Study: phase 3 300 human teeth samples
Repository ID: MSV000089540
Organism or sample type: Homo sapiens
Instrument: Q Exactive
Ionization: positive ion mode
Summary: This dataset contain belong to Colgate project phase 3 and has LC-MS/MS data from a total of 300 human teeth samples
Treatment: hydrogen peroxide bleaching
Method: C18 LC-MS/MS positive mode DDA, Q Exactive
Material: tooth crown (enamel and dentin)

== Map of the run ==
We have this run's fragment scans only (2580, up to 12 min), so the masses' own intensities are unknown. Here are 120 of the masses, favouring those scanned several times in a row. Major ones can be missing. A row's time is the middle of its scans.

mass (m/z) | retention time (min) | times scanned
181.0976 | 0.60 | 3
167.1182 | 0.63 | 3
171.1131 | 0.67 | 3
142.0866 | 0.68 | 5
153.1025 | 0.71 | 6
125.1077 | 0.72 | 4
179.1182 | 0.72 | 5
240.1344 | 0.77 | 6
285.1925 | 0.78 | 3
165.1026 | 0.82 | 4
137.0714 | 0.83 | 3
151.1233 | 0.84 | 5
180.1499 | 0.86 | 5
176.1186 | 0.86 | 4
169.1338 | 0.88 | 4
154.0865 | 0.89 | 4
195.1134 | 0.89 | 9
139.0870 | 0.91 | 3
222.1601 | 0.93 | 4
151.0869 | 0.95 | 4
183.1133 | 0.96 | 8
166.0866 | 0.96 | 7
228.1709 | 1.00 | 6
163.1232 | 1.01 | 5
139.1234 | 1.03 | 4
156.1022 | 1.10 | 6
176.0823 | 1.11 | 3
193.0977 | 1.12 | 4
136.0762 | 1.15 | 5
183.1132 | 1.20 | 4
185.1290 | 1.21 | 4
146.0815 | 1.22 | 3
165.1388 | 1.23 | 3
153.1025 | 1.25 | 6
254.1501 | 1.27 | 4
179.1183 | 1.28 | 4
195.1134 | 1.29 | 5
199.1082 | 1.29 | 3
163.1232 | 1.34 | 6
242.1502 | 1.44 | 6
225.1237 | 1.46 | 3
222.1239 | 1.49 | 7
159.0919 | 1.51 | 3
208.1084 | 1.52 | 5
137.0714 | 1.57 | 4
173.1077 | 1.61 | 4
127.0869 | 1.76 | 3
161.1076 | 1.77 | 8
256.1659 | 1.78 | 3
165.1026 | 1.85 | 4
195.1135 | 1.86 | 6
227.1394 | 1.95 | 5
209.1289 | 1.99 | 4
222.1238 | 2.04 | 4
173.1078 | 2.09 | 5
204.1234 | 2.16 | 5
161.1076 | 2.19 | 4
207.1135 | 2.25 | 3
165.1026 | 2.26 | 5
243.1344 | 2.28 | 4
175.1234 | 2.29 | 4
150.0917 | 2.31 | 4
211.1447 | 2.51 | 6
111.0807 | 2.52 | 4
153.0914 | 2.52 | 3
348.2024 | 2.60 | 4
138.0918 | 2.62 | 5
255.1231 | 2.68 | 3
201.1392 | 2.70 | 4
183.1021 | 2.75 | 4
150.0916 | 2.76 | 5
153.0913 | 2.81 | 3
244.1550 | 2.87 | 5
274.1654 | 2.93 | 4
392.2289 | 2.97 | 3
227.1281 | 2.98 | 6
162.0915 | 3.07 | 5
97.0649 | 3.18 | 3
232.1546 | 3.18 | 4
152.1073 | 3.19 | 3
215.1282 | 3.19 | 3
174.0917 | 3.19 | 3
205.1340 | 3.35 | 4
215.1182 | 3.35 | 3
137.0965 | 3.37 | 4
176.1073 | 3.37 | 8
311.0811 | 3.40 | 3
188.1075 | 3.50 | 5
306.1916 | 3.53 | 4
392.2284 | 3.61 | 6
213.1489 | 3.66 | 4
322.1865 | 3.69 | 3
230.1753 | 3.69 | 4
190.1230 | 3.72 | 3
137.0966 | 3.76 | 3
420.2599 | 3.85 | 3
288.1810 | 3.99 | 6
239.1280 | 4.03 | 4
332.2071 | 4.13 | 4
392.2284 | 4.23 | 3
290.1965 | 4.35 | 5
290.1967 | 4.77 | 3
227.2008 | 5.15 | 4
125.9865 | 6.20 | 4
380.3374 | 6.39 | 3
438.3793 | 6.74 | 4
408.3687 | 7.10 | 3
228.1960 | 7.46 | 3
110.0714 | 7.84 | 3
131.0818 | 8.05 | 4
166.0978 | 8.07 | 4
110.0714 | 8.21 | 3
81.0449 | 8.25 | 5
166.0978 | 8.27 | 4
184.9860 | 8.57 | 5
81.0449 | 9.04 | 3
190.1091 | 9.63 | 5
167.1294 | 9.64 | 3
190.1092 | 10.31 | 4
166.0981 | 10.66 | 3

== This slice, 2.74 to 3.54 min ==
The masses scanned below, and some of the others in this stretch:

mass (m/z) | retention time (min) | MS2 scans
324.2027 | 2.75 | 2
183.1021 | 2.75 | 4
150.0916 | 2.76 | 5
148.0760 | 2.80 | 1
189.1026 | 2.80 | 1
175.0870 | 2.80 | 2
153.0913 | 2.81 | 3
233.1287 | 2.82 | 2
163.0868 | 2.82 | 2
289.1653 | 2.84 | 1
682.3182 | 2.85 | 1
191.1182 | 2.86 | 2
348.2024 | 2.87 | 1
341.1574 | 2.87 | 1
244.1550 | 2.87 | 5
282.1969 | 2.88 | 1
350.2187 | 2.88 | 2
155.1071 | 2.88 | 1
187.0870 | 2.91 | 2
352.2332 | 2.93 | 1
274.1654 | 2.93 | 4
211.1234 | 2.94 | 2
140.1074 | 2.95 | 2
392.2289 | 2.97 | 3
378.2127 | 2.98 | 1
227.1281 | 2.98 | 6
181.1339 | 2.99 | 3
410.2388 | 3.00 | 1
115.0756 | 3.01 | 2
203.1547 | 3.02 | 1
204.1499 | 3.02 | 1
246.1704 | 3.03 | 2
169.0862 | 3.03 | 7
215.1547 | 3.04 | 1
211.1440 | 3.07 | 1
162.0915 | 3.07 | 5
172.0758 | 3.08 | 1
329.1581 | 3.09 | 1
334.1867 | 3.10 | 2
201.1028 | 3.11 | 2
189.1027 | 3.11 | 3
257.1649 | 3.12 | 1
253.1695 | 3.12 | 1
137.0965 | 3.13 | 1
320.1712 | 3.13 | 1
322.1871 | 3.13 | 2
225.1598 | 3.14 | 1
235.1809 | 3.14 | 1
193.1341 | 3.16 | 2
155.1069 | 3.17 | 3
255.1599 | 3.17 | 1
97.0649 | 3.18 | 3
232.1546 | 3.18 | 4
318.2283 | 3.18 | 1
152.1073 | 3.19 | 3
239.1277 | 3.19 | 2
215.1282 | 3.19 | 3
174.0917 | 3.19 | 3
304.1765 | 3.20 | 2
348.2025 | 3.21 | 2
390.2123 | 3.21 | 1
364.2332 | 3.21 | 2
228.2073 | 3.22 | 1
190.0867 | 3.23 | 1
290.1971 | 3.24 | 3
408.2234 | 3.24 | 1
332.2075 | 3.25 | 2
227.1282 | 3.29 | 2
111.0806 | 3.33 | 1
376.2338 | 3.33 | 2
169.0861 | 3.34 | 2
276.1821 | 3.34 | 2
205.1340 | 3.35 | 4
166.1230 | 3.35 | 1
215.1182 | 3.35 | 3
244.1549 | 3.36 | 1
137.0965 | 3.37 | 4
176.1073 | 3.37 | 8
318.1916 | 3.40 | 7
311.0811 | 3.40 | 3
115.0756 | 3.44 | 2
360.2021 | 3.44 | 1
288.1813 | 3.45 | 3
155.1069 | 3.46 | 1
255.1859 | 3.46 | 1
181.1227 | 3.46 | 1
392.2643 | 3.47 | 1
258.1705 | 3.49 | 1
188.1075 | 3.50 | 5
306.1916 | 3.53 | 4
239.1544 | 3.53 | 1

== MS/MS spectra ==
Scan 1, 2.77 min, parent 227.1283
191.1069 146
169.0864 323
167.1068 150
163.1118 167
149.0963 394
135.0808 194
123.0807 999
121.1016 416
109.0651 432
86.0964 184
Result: Mass differences fit 2 H2O to 191.1069, C2H4O2 to 167.1068, CH2O2 + H2O to 163.1118. Small ions: 163.1118 C11H15O+, 149.0963 C10H13O+, 135.0808 C9H11O+, 121.1016 C9H13+, 109.0651 C7H9O+, 86.0964 C5H12N+. Often a marker: 86.0964 (leucine or isoleucine immonium); isomers are possible. Formula: undetermined. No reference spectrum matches.

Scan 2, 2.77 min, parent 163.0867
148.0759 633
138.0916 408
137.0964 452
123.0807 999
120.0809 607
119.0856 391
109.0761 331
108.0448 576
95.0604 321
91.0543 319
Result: The ion is C9H11N2O+.
Annotated peaks:
- 91.0543: C7H7+ (loss of C2H4N2O)
- 95.0604: C5H7N2+ (loss of C4H4O)
- 108.0448: C6H6NO+ (loss of C3H5N)
- 109.0761: C6H9N2+ (loss of C3H2O)
- 120.0809: C8H10N+ (loss of HNCO)

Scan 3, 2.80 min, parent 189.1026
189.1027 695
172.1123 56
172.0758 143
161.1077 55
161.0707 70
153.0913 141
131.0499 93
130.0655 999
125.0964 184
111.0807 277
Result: The ion is C11H13N2O+.
Annotated peaks:
- 111.0807: C7H11O+ (loss of C4H2N2)
- 130.0655: C9H8N+ (loss of C2H5NO)
- 131.0499: C9H7O+ (loss of C2H6N2)
- 161.0707: C9H9N2O+ (loss of C2H4)
- 161.1077: C10H13N2+ (loss of CO)
- 172.0758: C11H10NO+ (loss of NH3)
- 189.1027: C11H13N2O+ (precursor)

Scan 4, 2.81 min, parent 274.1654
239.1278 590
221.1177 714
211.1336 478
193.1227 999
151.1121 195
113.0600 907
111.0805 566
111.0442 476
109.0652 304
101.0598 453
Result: The ion is C13H24NO5+.
Annotated peaks:
- 101.0598: C5H9O2+
- 109.0652: C7H9O+
- 111.0442: C6H7O2+
- 111.0805: C7H11O+
- 113.0600: C6H9O2+
- 151.1121: C10H15O+
- 193.1227: C12H17O2+
- 211.1336: C12H19O3+ (loss of CH5NO2)
- 221.1177: C13H17O3+ (loss of 2 H2O + NH3)
- 239.1278: C13H19O4+ (loss of H2O + NH3)

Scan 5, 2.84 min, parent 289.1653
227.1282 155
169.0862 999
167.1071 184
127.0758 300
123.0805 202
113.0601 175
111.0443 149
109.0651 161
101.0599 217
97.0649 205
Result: The ion is C14H25O6+.
Annotated peaks:
- 97.0649: C6H9O+
- 101.0599: C5H9O2+
- 109.0651: C7H9O+
- 111.0443: C6H7O2+
- 113.0601: C6H9O2+
- 127.0758: C7H11O2+
- 167.1071: C10H15O2+
- 169.0862: C9H13O3+
- 227.1282: C12H19O4+ (loss of C2H6O2)

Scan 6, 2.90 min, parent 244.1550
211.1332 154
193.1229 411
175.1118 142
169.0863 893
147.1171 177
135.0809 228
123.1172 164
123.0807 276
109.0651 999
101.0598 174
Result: C12H22NO4+; most likely C12H18O4 as [M+NH4]+. No structure assigned.
Annotated peaks:
- 101.0598: C5H9O2+
- 109.0651: C7H9O+
- 123.1172: C9H15+
- 135.0809: C9H11O+
- 147.1171: C11H15+
- 169.0863: C9H13O3+ (loss of C3H9NO)

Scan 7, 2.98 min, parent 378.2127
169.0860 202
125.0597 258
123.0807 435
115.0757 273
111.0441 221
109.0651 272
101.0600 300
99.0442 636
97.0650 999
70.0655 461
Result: Best ion formula, uncertain: C17H32NO8+.
Annotated peaks:
- 70.0655: C4H8N+
- 97.0650: C6H9O+
- 99.0442: C5H7O2+
- 101.0600: C5H9O2+
- 109.0651: C7H9O+
- 111.0441: C6H7O2+
- 115.0757: C6H11O2+
- 125.0597: C7H9O2+
- 169.0860: C9H13O3+

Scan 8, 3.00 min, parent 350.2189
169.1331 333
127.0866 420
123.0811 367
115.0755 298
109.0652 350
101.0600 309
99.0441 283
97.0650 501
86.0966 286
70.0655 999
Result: Best ion formula, uncertain: C16H32NO7+. A better scan would help confirm this.
Annotated peaks:
- 97.0650: C6H9O+
- 99.0441: C5H7O2+
- 101.0600: C5H9O2+
- 109.0652: C7H9O+
- 115.0755: C6H11O2+

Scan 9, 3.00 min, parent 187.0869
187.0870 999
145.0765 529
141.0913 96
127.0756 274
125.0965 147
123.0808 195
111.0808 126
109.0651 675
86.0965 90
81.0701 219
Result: The ion is C11H11N2O+. A better scan would help confirm this.

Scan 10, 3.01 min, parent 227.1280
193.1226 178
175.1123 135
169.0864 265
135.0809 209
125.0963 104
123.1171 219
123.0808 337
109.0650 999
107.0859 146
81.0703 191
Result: C12H19O4+; most likely C12H18O4 as [M+H]+. No structure assigned.
Annotated peaks:
- 81.0703: C6H9+
- 107.0859: C8H11+
- 109.0650: C7H9O+
- 123.1171: C9H15+
- 125.0963: C8H13O+
- 135.0809: C9H11O+ (loss of C3H8O3)
- 169.0864: C9H13O3+ (loss of C3H6O)

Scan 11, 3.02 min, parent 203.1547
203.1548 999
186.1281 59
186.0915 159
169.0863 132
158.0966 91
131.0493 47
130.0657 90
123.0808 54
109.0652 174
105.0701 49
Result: Best ion formula, uncertain: C13H19N2+. A better scan would help confirm this.

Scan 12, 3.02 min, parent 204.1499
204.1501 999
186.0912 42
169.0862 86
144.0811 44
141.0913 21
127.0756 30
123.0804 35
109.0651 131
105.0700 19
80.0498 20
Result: Small ions: 144.0811 C10H10N+, 105.0700 C8H9+, 80.0498 C5H6N+. Formula: undetermined. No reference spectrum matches.

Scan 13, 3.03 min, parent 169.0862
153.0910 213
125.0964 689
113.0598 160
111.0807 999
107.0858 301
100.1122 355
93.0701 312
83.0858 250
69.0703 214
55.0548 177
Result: The ion is C9H13O3+.
Annotated peaks:
- 55.0548: C4H7+
- 69.0703: C5H9+
- 83.0858: C6H11+ (loss of C3H2O3)
- 93.0701: C7H9+ (loss of C2H4O3)
- 107.0858: C8H11+ (loss of CH2O3)
- 111.0807: C7H11O+ (loss of C2H2O2)
- 113.0598: C6H9O2+ (loss of C3H4O)
- 125.0964: C8H13O+ (loss of CO2)

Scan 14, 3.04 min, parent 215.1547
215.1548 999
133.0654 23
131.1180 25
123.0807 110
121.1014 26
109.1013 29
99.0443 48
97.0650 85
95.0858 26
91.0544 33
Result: Best ion formula, uncertain: C14H19N2+. A better scan would help confirm this.

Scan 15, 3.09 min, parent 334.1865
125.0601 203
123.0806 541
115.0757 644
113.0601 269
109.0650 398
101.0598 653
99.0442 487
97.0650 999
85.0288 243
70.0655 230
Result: The ion is C15H28NO7+.
Annotated peaks:
- 85.0288: C4H5O2+
- 97.0650: C6H9O+
- 99.0442: C5H7O2+
- 101.0598: C5H9O2+
- 109.0650: C7H9O+
- 113.0601: C6H9O2+
- 115.0757: C6H11O2+
- 125.0601: C7H9O2+

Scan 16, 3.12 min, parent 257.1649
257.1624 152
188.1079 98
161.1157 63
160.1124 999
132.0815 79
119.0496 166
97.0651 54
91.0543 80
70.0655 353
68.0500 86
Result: The ion is C16H21N2O+.
Annotated peaks:
- 68.0500: C4H6N+
- 70.0655: C4H8N+
- 91.0543: C7H7+
- 97.0651: C6H9O+
- 119.0496: C8H7O+
- 132.0815: C9H10N+
- 160.1124: C11H14N+ (loss of C5H7NO)
- 188.1079: C12H14NO+ (loss of C4H7N)

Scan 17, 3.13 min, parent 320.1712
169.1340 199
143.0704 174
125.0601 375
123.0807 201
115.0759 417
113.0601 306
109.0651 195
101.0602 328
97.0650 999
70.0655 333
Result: The ion is C14H26NO7+.
Annotated peaks:
- 97.0650: C6H9O+
- 101.0602: C5H9O2+
- 109.0651: C7H9O+
- 113.0601: C6H9O2+
- 115.0759: C6H11O2+
- 125.0601: C7H9O2+
- 143.0704: C7H11O3+

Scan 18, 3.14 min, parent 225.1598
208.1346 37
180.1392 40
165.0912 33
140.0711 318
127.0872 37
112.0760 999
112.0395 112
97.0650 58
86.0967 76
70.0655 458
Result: The ion is C12H21N2O2+. Class: Carboxylic acids and derivatives.
Annotated peaks:
- 70.0655: C4H8N+
- 86.0967: C5H12N+
- 97.0650: C6H9O+
- 112.0395: C5H6NO2+
- 112.0760: C6H10NO+
- 140.0711: C7H10NO2+ (loss of C5H11N)

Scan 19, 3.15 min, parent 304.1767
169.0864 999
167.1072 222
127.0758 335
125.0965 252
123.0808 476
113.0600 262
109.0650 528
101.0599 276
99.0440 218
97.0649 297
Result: C14H26NO6+; most likely C14H22O6 as [M+NH4]+. No structure assigned.
Annotated peaks:
- 97.0649: C6H9O+
- 99.0440: C5H7O2+
- 101.0599: C5H9O2+
- 109.0650: C7H9O+
- 113.0600: C6H9O2+
- 125.0965: C8H13O+
- 127.0758: C7H11O2+
- 167.1072: C10H15O2+
- 169.0864: C9H13O3+

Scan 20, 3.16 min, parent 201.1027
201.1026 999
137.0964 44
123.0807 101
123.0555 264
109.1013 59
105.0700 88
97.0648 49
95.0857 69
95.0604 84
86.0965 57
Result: Best ion formula, uncertain: C12H13N2O+.
Annotated peaks:
- 95.0604: C5H7N2+
- 97.0648: C6H9O+
- 105.0700: C8H9+ (loss of C4H4N2O)
- 123.0555: C6H7N2O+ (loss of C6H6)
- 201.1026: C12H13N2O+ (precursor)

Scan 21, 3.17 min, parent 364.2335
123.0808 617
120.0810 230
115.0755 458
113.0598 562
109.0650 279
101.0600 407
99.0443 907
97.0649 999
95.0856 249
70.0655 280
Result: The ion is C17H34NO7+.
Annotated peaks:
- 95.0856: C7H11+
- 97.0649: C6H9O+
- 99.0443: C5H7O2+
- 101.0600: C5H9O2+
- 109.0650: C7H9O+
- 113.0598: C6H9O2+
- 115.0755: C6H11O2+

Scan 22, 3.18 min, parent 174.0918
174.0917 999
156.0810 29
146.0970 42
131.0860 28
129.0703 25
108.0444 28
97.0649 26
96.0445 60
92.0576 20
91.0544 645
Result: The ion is C11H12NO+.
Annotated peaks:
- 91.0544: C7H7+ (loss of C4H5NO)
- 96.0445: C5H6NO+ (loss of C6H6)
- 97.0649: C6H9O+ (loss of C5H3N)
- 108.0444: C6H6NO+ (loss of C5H6)
- 131.0860: C10H11+ (loss of HNCO)
- 146.0970: C10H12N+ (loss of CO)
- 156.0810: C11H10N+ (loss of H2O)
- 174.0917: C11H12NO+ (precursor)

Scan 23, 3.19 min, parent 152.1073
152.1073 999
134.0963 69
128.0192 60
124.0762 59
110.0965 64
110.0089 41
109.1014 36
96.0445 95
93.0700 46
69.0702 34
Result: The ion is C9H14NO+.
Annotated peaks:
- 69.0702: C5H9+ (loss of C4H5NO)
- 93.0700: C7H9+ (loss of C2H5NO)
- 96.0445: C5H6NO+ (loss of C4H8)
- 109.1014: C8H13+ (loss of HNCO)
- 110.0965: C7H12N+ (loss of C2H2O)
- 124.0762: C7H10NO+ (loss of C2H4)
- 134.0963: C9H12N+ (loss of H2O)
- 152.1073: C9H14NO+ (precursor)

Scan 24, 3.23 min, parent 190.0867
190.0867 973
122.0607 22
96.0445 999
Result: The ion is C11H12NO2+.
Annotated peaks:
- 96.0445: C5H6NO+ (loss of C6H6O)
- 190.0867: C11H12NO2+ (precursor)

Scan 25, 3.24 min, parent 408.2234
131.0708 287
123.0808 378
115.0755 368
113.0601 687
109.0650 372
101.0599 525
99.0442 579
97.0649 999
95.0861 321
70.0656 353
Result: The ion is C18H34NO9+.
Annotated peaks:
- 95.0861: C7H11+
- 97.0649: C6H9O+
- 99.0442: C5H7O2+
- 101.0599: C5H9O2+
- 109.0650: C7H9O+
- 113.0601: C6H9O2+
- 115.0755: C6H11O2+
- 131.0708: C6H11O3+

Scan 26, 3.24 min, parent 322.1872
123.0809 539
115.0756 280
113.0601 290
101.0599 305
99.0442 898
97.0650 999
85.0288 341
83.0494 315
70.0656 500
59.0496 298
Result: The ion is C14H28NO7+.
Annotated peaks:
- 59.0496: C3H7O+
- 83.0494: C5H7O+
- 85.0288: C4H5O2+
- 97.0650: C6H9O+
- 99.0442: C5H7O2+
- 101.0599: C5H9O2+
- 113.0601: C6H9O2+
- 115.0756: C6H11O2+

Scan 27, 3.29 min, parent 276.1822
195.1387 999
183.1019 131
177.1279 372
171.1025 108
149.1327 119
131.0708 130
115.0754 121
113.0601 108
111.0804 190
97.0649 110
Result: C13H26NO5+; most likely C13H22O5 as [M+NH4]+. No structure assigned.
Annotated peaks:
- 97.0649: C6H9O+
- 111.0804: C7H11O+
- 113.0601: C6H9O2+
- 115.0754: C6H11O2+
- 131.0708: C6H11O3+
- 149.1327: C11H17+
- 171.1025: C9H15O3+
- 177.1279: C12H17O+
- 183.1019: C10H15O3+
- 195.1387: C12H19O2+

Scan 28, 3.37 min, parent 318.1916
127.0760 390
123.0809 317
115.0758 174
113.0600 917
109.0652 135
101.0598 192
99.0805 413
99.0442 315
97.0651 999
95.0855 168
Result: C15H28NO6+; most likely C15H24O6 as [M+NH4]+. No structure assigned.
Annotated peaks:
- 95.0855: C7H11+
- 97.0651: C6H9O+
- 99.0442: C5H7O2+
- 99.0805: C6H11O+
- 101.0598: C5H9O2+
- 109.0652: C7H9O+
- 113.0600: C6H9O2+
- 115.0758: C6H11O2+
- 127.0760: C7H11O2+

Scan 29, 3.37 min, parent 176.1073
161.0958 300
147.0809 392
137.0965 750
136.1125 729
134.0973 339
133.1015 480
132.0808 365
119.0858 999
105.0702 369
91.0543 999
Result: The ion is C11H14NO+. Class: Benzene and substituted derivatives.
Annotated peaks:
- 91.0543: C7H7+ (loss of C4H7NO)
- 105.0702: C8H9+ (loss of C3H5NO)
- 119.0858: C9H11+ (loss of C2H3NO)
- 132.0808: C9H10N+ (loss of C2H4O)
- 133.1015: C10H13+ (loss of HNCO)
- 134.0973: C9H12N+ (loss of C2H2O)
- 137.0965: C9H13O+ (loss of C2HN)
- 147.0809: C10H11O+ (loss of CH3N)

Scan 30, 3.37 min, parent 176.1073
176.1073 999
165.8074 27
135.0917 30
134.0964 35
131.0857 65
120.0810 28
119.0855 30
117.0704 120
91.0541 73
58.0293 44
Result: C11H14NO+; most likely C11H13NO as [M+H]+. No structure assigned.
Annotated peaks:
- 58.0293: C2H4NO+
- 91.0541: C7H7+ (loss of C4H7NO)
- 117.0704: C9H9+ (loss of C2H5NO)
- 119.0855: C9H11+ (loss of C2H3NO)
- 120.0810: C8H10N+ (loss of C3H4O)
- 131.0857: C10H11+ (loss of CH3NO)
- 134.0964: C9H12N+ (loss of C2H2O)
- 176.1073: C11H14NO+ (precursor)

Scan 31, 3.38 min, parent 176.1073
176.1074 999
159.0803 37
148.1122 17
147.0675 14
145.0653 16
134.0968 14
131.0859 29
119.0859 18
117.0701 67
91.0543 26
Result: The ion is C11H14NO+.
Annotated peaks:
- 91.0543: C7H7+ (loss of C4H7NO)
- 117.0701: C9H9+ (loss of C2H5NO)
- 119.0859: C9H11+ (loss of C2H3NO)
- 131.0859: C10H11+ (loss of CH3NO)
- 134.0968: C9H12N+ (loss of C2H2O)
- 145.0653: C10H9O+ (loss of CH5N)
- 147.0675: C9H9NO+•
- 148.1122: C10H14N+ (loss of CO)
- 159.0803: C11H11O+ (loss of NH3)
- 176.1074: C11H14NO+ (precursor)

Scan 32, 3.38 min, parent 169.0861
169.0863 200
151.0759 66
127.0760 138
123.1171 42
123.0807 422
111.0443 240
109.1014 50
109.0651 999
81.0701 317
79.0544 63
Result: The ion is C9H13O3+.
Annotated peaks:
- 79.0544: C6H7+ (loss of C3H6O3)
- 81.0701: C6H9+ (loss of C3H4O3)
- 109.0651: C7H9O+ (loss of C2H4O2)
- 111.0443: C6H7O2+ (loss of C3H6O)
- 127.0760: C7H11O2+ (loss of C2H2O)
- 151.0759: C9H11O2+ (loss of H2O)
- 169.0863: C9H13O3+ (precursor)

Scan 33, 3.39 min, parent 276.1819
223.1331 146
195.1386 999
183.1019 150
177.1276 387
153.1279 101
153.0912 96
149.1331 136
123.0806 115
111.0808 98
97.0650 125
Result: C13H26NO5+; most likely C13H22O5 as [M+NH4]+. No structure assigned.
Annotated peaks:
- 97.0650: C6H9O+
- 111.0808: C7H11O+
- 149.1331: C11H17+
- 153.1279: C10H17O+
- 177.1276: C12H17O+
- 183.1019: C10H15O3+
- 195.1386: C12H19O2+
- 223.1331: C13H19O3+ (loss of 2 H2O + NH3)

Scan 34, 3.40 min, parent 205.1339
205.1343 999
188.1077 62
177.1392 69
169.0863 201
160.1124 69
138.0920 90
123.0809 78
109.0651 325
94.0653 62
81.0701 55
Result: The ion is C12H17N2O+.
Annotated peaks:
- 81.0701: C6H9+
- 94.0653: C6H8N+
- 109.0651: C7H9O+ (loss of C5H8N2)
- 138.0920: C8H12NO+ (loss of C4H5N)
- 160.1124: C11H14N+ (loss of CH3NO)
- 177.1392: C11H17N2+ (loss of CO)
- 188.1077: C12H14NO+ (loss of NH3)
- 205.1343: C12H17N2O+ (precursor)

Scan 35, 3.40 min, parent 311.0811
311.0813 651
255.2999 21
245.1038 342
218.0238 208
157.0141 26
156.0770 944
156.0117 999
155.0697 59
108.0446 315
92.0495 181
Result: Putatively Sulfadimethoxine (C12H14N4O4S, [M+H]+): COc1cc(NS(=O)(=O)c2ccc(N)cc2)nc(OC)n1 The spectrum does not separate it from Sulfadoxine (COc1ncnc(NS(=O)(=O)c2ccc(N)cc2)c1OC). (Benzenoids / Benzene and substituted derivatives).
Annotated peaks:
- 92.0495: C6H6N+
- 108.0446: C6H6NO+
- 156.0117: C6H6NO2S+
- 156.0770: C6H10N3O2+
- 218.0238: C6H8N3O4S+ (loss of C6H7N)
- 245.1038: C12H13N4O2+ (loss of H2O2S)
- 311.0813: C12H15N4O4S+ (precursor)

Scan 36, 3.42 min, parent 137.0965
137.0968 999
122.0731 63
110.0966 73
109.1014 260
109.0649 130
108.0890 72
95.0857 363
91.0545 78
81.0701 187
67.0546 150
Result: The ion is C9H13O+.
Annotated peaks:
- 67.0546: C5H7+ (loss of C4H6O)
- 81.0701: C6H9+ (loss of C3H4O)
- 91.0545: C7H7+ (loss of C2H6O)
- 95.0857: C7H11+ (loss of C2H2O)
- 109.0649: C7H9O+ (loss of C2H4)
- 109.1014: C8H13+ (loss of CO)
- 122.0731: C8H10O+•
- 137.0968: C9H13O+ (precursor)
Structure candidates for C9H12O [M+H]+, most likely first:
- 4-Ethyl-2-methylphenol, CCc1ccc(O)c(C)c1 (0.05)
- 2-Ethyl-6-methylphenol, CCc1cccc(C)c1O (0.04)
- Cc1ccc(C(C)O)cc1 (0.04)
- 2-Ethyl-4-methylphenol, CCc1cc(C)ccc1O (0.03)
- other (0.84)

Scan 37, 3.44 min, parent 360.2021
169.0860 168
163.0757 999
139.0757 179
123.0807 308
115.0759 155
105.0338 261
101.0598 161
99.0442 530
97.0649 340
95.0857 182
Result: The ion is best explained as C17H30NO7+.
Annotated peaks:
- 95.0857: C7H11+
- 97.0649: C6H9O+
- 99.0442: C5H7O2+
- 101.0598: C5H9O2+
- 105.0338: C7H5O+
- 115.0759: C6H11O2+
- 139.0757: C8H11O2+
- 163.0757: C10H11O2+
- 169.0860: C9H13O3+

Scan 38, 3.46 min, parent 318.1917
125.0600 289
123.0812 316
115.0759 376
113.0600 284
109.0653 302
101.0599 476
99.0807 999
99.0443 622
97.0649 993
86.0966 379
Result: The ion is C15H28NO6+.
Annotated peaks:
- 97.0649: C6H9O+
- 99.0443: C5H7O2+
- 99.0807: C6H11O+
- 101.0599: C5H9O2+
- 109.0653: C7H9O+
- 113.0600: C6H9O2+
- 115.0759: C6H11O2+
- 125.0600: C7H9O2+

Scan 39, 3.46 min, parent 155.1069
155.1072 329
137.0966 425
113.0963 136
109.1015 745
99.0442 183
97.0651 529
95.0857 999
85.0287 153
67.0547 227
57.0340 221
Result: C9H15O2+; most likely C9H14O2 as [M+H]+. No structure assigned.
Annotated peaks:
- 57.0340: C3H5O+ (loss of C6H10O)
- 67.0547: C5H7+ (loss of C4H8O2)
- 85.0287: C4H5O2+ (loss of C5H10)
- 95.0857: C7H11+ (loss of C2H4O2)
- 97.0651: C6H9O+ (loss of C3H6O)
- 99.0442: C5H7O2+ (loss of C4H8)
- 109.1015: C8H13+ (loss of CH2O2)
- 113.0963: C7H13O+ (loss of C2H2O)
- 137.0966: C9H13O+ (loss of H2O)
- 155.1072: C9H15O2+ (precursor)

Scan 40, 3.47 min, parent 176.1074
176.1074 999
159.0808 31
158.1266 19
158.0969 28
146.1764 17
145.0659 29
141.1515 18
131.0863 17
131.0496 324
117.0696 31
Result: The ion is C11H14NO+.
Annotated peaks:
- 117.0696: C9H9+ (loss of C2H5NO)
- 131.0496: C9H7O+ (loss of C2H7N)
- 131.0863: C10H11+ (loss of CH3NO)
- 145.0659: C10H9O+ (loss of CH5N)
- 158.0969: C11H12N+ (loss of H2O)
- 159.0808: C11H11O+ (loss of NH3)
- 176.1074: C11H14NO+ (precursor)

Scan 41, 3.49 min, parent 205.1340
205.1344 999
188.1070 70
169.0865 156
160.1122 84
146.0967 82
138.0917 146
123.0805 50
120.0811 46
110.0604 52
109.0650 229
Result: The ion is C12H17N2O+.
Annotated peaks:
- 109.0650: C7H9O+ (loss of C5H8N2)
- 110.0604: C6H8NO+ (loss of C6H9N)
- 120.0811: C8H10N+ (loss of C4H7NO)
- 138.0917: C8H12NO+ (loss of C4H5N)
- 146.0967: C10H12N+ (loss of C2H5NO)
- 160.1122: C11H14N+ (loss of CH3NO)
- 188.1070: C12H14NO+ (loss of NH3)
- 205.1344: C12H17N2O+ (precursor)

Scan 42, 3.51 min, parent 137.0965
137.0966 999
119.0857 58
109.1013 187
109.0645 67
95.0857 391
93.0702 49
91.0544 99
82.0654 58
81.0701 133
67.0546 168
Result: Formula only (level 4): ion C9H13O+; adduct uncertain.
Annotated peaks:
- 67.0546: C5H7+ (loss of C4H6O)
- 81.0701: C6H9+ (loss of C3H4O)
- 91.0544: C7H7+ (loss of C2H6O)
- 93.0702: C7H9+ (loss of C2H4O)
- 95.0857: C7H11+ (loss of C2H2O)
- 109.0645: C7H9O+ (loss of C2H4)
- 109.1013: C8H13+ (loss of CO)
- 119.0857: C9H11+ (loss of H2O)
- 137.0966: C9H13O+ (precursor)

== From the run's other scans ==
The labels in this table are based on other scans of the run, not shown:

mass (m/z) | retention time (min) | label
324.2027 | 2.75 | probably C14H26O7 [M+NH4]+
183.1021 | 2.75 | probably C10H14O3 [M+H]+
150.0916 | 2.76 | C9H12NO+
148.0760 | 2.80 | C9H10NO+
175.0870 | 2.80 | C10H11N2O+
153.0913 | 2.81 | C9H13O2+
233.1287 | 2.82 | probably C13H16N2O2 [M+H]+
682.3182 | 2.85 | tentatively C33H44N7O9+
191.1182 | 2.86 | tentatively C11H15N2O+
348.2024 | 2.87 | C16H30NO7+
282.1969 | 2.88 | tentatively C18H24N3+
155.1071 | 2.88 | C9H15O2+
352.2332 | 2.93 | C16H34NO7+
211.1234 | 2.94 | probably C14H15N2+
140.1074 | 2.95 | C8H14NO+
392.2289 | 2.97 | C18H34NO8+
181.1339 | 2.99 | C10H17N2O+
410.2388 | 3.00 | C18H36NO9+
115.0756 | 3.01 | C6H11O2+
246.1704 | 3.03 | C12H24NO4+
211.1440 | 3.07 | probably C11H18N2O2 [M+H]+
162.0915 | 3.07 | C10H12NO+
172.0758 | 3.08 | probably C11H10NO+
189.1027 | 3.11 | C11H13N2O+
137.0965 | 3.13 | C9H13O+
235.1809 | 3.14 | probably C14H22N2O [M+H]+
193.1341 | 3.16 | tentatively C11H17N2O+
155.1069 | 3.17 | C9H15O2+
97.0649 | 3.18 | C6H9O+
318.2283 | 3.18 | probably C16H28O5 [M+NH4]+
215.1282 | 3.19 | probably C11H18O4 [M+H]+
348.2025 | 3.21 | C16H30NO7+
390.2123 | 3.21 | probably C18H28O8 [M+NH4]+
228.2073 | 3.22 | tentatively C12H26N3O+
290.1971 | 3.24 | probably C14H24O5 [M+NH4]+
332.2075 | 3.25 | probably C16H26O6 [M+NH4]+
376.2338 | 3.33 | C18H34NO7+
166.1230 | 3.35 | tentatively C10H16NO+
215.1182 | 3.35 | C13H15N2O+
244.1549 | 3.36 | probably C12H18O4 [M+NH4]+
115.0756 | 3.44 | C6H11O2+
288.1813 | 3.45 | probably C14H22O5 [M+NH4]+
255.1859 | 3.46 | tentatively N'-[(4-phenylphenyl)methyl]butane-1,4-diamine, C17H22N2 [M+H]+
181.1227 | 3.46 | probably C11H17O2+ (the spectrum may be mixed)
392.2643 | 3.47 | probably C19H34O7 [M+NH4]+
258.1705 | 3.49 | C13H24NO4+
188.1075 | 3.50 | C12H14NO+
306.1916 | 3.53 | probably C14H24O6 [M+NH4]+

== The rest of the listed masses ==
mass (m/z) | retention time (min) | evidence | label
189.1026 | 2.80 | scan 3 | C11H13N2O+
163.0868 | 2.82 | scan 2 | C9H11N2O+
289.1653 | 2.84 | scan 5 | C14H25O6+
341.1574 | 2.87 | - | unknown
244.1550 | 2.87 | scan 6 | probably C12H18O4 [M+NH4]+
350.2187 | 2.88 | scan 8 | tentatively C16H32NO7+
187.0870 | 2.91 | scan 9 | probably C11H11N2O+
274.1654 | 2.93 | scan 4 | C13H24NO5+
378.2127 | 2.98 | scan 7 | tentatively C17H32NO8+
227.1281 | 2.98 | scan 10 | probably C12H18O4 [M+H]+
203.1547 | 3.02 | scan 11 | tentatively C13H19N2+
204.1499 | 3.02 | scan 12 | unknown
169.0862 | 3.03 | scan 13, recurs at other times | C9H13O3+ (perhaps background, or a peak's tail)
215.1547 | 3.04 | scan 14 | tentatively C14H19N2+
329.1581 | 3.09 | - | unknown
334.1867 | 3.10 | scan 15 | C15H28NO7+
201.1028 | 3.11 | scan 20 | tentatively C12H13N2O+
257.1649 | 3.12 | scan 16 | C16H21N2O+
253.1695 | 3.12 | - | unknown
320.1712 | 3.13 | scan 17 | C14H26NO7+
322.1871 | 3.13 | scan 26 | C14H28NO7+
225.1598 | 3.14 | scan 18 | C12H21N2O2+
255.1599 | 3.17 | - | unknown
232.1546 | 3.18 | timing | probably [M+NH4]+ of the molecule that gives 215.1282 (C11H18O4)
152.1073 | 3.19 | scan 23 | C9H14NO+
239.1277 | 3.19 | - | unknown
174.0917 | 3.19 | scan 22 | C11H12NO+
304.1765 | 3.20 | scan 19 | probably C14H22O6 [M+NH4]+
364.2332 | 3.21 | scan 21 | C17H34NO7+
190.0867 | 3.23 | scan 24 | C11H12NO2+
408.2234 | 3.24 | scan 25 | C18H34NO9+
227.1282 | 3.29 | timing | probably [M+H]+ of the molecule that gives 244.1549 (C12H18O4)
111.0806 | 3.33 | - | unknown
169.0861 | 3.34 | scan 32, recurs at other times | C9H13O3+ (perhaps background, or a peak's tail)
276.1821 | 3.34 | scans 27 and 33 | probably C13H22O5 [M+NH4]+
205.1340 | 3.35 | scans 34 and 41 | C12H17N2O+
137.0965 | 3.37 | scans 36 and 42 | C9H13O+
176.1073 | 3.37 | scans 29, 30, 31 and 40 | probably C11H13NO [M+H]+
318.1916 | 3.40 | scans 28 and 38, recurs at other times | probably C15H24O6 [M+NH4]+ (perhaps background, or a peak's tail)
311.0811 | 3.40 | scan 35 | putatively Sulfadimethoxine or an isomer, C12H14N4O4S [M+H]+, often an added standard
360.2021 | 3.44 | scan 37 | C17H30NO7+
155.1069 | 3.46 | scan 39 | probably C9H14O2 [M+H]+
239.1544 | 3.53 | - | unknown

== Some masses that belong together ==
- At 3.19 min, 2 masses probably come from one molecule, C11H18O4: 215.1282 [M+H]+ and 232.1546 [M+NH4]+.
- At 3.36 min, 2 masses probably come from one molecule, C12H18O4: 244.1549 [M+NH4]+ and 227.1282 [M+H]+.